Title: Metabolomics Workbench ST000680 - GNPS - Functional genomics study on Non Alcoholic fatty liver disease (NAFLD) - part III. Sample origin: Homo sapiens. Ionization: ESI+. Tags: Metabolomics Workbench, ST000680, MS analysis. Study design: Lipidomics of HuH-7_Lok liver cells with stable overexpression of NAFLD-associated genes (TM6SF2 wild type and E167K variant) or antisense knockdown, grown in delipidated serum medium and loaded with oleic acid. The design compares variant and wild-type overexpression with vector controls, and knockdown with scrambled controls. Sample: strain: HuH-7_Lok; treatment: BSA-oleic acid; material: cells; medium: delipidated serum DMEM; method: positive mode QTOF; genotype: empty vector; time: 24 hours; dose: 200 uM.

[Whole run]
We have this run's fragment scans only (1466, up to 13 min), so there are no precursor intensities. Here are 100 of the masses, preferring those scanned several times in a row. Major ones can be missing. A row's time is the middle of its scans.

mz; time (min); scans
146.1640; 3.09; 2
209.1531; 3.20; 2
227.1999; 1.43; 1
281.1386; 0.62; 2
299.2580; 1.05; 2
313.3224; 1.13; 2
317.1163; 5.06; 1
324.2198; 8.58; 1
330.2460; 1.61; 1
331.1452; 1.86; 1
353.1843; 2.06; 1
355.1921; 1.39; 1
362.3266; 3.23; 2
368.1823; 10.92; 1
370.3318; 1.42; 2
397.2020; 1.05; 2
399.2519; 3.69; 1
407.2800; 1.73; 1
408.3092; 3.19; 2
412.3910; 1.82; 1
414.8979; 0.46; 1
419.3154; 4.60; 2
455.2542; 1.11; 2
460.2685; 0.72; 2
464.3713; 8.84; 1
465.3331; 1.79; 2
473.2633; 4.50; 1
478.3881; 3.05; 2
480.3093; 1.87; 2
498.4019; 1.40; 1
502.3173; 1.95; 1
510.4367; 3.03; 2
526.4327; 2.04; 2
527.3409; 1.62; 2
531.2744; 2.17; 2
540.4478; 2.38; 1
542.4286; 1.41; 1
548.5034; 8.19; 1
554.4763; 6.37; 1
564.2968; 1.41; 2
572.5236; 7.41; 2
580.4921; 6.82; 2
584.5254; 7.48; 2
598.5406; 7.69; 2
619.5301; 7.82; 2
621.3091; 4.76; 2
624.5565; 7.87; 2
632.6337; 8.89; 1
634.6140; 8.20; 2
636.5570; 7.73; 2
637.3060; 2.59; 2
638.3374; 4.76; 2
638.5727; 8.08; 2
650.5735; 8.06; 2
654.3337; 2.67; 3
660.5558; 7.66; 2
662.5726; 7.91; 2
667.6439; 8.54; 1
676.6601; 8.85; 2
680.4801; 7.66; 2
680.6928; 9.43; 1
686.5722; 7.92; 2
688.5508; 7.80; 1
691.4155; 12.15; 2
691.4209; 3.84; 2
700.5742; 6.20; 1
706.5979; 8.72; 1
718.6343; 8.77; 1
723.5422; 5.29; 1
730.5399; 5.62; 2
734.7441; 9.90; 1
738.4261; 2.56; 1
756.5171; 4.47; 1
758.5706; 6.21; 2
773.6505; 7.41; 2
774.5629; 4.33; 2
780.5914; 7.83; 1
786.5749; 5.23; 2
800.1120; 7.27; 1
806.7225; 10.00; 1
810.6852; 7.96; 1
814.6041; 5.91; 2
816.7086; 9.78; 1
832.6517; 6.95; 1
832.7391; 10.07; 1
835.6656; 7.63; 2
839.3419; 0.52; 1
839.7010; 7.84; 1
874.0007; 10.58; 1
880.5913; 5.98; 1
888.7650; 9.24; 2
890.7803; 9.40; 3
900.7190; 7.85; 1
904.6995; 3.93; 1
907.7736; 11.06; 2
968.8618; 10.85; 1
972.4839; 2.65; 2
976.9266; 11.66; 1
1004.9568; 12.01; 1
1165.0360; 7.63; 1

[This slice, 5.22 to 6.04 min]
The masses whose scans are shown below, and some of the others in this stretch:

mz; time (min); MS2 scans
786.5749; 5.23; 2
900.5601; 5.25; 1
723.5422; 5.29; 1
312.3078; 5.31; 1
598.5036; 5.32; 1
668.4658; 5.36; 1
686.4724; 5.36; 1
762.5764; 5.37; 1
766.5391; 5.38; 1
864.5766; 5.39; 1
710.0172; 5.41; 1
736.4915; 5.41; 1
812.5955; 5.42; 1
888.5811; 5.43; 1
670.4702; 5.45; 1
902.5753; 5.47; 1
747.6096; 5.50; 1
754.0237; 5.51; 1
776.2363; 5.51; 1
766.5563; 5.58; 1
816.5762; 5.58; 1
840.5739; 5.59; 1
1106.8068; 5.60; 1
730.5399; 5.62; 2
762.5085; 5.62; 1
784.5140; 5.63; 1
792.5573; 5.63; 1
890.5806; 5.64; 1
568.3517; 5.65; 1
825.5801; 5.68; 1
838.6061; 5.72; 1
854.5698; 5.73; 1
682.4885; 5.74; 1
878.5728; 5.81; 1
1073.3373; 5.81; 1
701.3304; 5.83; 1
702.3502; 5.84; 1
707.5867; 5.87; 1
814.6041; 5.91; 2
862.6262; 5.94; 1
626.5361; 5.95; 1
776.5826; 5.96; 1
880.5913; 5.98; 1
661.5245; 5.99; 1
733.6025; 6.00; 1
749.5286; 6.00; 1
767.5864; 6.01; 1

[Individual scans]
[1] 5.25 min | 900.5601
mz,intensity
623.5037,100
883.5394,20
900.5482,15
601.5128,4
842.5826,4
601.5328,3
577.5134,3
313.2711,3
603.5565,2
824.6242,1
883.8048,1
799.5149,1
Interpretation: [M+NH4]+ of PI 38:6, C47H79O13P (rule-based lipid annotation). Only the total of carbons and double bonds is known.

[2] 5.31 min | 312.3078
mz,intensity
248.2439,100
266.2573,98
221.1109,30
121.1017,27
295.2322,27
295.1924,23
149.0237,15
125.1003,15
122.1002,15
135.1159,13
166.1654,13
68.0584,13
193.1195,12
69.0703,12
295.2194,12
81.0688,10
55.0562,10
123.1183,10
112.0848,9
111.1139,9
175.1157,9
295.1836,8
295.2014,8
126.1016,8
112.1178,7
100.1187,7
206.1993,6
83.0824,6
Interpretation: Low-mass fragments fit 69.0703 C5H9+. Formula: undetermined. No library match.

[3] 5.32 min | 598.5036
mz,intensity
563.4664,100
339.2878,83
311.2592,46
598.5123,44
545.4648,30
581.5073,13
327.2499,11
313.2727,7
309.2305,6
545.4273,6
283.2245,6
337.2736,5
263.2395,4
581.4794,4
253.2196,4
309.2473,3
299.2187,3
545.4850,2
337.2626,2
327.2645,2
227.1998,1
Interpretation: Composition C35H68NO6+; not identified further. (p = 0.96). Likely class: Glycerolipids.
Annotated peaks:
311.2592: C19H35O3+
313.2727: C19H37O3+
337.2736: C21H37O3+
339.2878: C21H39O3+
563.4664: C35H63O5+ (H2O + NH3 lost)
581.4794: C35H65O6+ (NH3 lost)

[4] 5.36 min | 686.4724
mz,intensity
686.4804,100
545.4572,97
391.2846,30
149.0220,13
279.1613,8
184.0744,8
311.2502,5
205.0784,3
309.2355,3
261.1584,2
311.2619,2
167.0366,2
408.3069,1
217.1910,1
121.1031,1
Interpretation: The ion is best explained as C37H69NO8P+.
Annotated peaks:
391.2846: C24H39O4+
545.4572: C35H61O4+
686.4804: precursor

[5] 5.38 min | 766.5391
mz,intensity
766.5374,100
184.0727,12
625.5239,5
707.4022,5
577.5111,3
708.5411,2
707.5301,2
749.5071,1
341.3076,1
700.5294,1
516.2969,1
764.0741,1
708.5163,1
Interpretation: Composition C43H77NO8P+; not identified further. (p = 0.98).
Annotated peaks:
184.0727: C5H15NO4P+
700.5294: C39H75NO7P+ (C4H2O lost)
766.5374: precursor

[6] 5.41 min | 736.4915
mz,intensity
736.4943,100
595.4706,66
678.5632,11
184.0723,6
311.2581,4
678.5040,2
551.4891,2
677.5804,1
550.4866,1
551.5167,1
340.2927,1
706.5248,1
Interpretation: Composition C41H71NO8P+; not identified further.

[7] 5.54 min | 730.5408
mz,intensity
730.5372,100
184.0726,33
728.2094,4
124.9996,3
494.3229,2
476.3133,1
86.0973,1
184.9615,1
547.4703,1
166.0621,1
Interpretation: phosphatidylcholine; PC 32:2; C40H76NO8P; [M+H]+. Sum composition; the individual chains are not resolved.
Annotated peaks:
124.9996: C2H6O4P+
184.0726: C5H15NO4P+
494.3229: C24H49NO7P+
730.5372: precursor

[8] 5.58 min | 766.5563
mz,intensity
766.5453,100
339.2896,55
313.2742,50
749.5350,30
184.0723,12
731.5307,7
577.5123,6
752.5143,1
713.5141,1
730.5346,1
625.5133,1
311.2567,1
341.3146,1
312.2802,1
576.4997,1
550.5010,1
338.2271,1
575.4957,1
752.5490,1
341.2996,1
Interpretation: Composition C40H81NO10P+; not identified further. (p = 0.90). Likely class: Glycerophospholipids.
Annotated peaks:
184.0723: C5H15NO4P+
313.2742: C19H37O3+
339.2896: C21H39O3+
749.5350: C40H78O10P+ (NH3 lost)

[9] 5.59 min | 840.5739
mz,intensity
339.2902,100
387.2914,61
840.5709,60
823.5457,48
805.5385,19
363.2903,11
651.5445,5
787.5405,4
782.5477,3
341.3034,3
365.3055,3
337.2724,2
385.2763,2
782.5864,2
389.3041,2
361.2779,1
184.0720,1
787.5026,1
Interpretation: Composition C46H83NO10P+; not identified further. (p = 0.99).
Annotated peaks:
339.2902: C21H39O3+
363.2903: C23H39O3+
805.5385: C46H78O9P+ (H2O + NH3 lost)
823.5457: C46H80O10P+ (NH3 lost)
840.5709: precursor

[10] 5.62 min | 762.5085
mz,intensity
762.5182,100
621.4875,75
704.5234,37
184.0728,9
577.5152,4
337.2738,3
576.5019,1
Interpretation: Precursor ion composition C43H73NO8P+; no structure assigned.
Annotated peaks:
184.0728: C5H15NO4P+
621.4875: C41H65O4+

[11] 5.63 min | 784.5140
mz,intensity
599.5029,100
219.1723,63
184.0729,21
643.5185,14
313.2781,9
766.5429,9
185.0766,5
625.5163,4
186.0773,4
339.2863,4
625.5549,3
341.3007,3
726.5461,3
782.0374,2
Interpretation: phosphatidylserine; PS 36:4; C42H74NO10P; [M+H]+.
Annotated peaks:
599.5029: C39H67O4+
625.5163: C41H69O4+
643.5185: C41H72O3P+

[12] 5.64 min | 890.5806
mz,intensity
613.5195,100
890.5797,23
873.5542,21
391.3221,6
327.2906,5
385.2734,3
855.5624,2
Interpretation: Level 3: PI 37:4 | C46H81O13P | [M+NH4]+.
Annotated peaks:
327.2906: C20H39O3+
391.3221: C25H43O3+
613.5195: C40H69O4+
890.5797: precursor

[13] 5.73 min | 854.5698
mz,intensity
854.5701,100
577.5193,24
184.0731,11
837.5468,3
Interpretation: Tentative composition C43H85NO13P+. (p = 0.59).
Annotated peaks:
184.0731: C5H15NO4P+
577.5193: C37H69O4+
837.5468: C43H82O13P+ (NH3 lost)
854.5701: precursor

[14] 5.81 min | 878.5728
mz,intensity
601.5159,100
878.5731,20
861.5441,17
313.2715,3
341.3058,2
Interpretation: Likely formula C45H81O13P ([M+NH4]+, ion C45H85NO13P+). (p = 1.00).
Annotated peaks:
601.5159: C39H69O4+
861.5441: C45H82O13P+ (NH3 lost)
878.5731: precursor

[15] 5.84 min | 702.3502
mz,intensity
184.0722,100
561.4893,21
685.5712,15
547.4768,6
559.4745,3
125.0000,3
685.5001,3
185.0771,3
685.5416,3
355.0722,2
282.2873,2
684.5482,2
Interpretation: Ranked ion formulas (unconfirmed): C41H47F3N3O4+, score 0.80. The first would be C41H46F3N3O4 as [M+H]+. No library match.

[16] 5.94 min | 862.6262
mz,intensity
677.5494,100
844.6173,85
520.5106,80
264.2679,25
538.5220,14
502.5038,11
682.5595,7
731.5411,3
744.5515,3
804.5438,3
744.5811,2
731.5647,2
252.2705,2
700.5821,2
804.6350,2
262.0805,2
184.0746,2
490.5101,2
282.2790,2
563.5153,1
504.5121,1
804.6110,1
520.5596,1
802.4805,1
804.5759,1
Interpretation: Composition C46H88NO13+; not identified further. (p = 0.99).
Annotated peaks:
264.2679: C18H34N+
520.5106: C34H66NO2+
538.5220: C34H68NO3+
682.5595: C40H76NO7+
844.6173: C46H86NO12+ (H2O lost)

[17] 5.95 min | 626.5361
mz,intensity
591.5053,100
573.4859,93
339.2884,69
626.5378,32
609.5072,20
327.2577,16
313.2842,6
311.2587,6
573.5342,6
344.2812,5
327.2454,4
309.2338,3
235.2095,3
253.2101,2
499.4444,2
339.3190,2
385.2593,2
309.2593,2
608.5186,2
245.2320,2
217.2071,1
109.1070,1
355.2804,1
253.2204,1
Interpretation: Composition C37H72NO6+; not identified further. (p = 0.94).
Annotated peaks:
311.2587: C19H35O3+
339.2884: C21H39O3+
344.2812: C19H38NO4+
573.4859: C37H65O4+ (2 H2O + NH3 lost)
609.5072: C37H69O6+ (NH3 lost)
626.5378: precursor

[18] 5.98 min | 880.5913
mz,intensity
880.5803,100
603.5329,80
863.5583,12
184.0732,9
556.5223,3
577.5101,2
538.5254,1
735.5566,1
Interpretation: Lipid: PI 36:2 (C45H83O13P, [M+NH4]+).
Annotated peaks:
603.5329: C39H71O4+

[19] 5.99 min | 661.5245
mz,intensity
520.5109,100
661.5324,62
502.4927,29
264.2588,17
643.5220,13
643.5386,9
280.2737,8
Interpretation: Tentatively the lipid PE-Cer 34:1;O2 (C36H73N2O6P, [M+H]+). This scan alone may not settle the call. (p = 0.53).
Annotated peaks:
520.5109: C34H66NO2+
661.5324: precursor

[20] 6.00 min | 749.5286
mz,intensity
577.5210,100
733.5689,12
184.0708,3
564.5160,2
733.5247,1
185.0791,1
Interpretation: Likely formula C40H77O10P ([M+H]+, ion C40H78O10P+). (p = 0.94).
Annotated peaks:
577.5210: C37H69O4+

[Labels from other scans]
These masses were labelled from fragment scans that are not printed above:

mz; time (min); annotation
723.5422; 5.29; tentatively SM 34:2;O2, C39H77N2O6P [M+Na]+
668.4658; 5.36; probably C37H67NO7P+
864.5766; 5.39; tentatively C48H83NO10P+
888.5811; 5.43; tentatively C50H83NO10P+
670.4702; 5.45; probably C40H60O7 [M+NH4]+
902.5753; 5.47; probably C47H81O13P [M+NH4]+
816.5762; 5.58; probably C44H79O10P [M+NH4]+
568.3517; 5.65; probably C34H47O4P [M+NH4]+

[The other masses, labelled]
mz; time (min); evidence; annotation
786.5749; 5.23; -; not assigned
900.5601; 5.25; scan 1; PI 38:6, C47H79O13P [M+NH4]+
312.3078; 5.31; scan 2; not assigned
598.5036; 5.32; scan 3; C35H68NO6+
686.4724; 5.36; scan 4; C37H69NO8P+
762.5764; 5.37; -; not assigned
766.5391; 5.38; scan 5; C43H77NO8P+
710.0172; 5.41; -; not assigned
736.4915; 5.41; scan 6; probably C41H71NO8P+
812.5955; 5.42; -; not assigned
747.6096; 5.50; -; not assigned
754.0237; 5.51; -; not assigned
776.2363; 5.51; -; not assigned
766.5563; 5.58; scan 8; C40H81NO10P+
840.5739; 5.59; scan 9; C46H83NO10P+
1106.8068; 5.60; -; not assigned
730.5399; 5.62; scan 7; PC 32:2, C40H76NO8P [M+H]+
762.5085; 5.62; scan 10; C43H73NO8P+
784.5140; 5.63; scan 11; PS 36:4, C42H74NO10P [M+H]+
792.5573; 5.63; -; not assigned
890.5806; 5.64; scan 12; PI 37:4, C46H81O13P [M+NH4]+
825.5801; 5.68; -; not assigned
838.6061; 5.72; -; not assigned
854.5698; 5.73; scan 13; tentatively C43H85NO13P+
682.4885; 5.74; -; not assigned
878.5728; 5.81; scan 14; probably C45H81O13P [M+NH4]+
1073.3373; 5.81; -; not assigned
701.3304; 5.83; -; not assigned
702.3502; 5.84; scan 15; not assigned
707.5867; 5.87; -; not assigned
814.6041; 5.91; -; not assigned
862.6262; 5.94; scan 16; C46H88NO13+
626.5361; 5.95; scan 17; C37H72NO6+
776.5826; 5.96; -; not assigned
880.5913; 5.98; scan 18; PI 36:2, C45H83O13P [M+NH4]+
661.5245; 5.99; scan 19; tentatively PE-Cer 34:1;O2, C36H73N2O6P [M+H]+
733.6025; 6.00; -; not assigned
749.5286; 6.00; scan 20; probably C40H77O10P [M+H]+
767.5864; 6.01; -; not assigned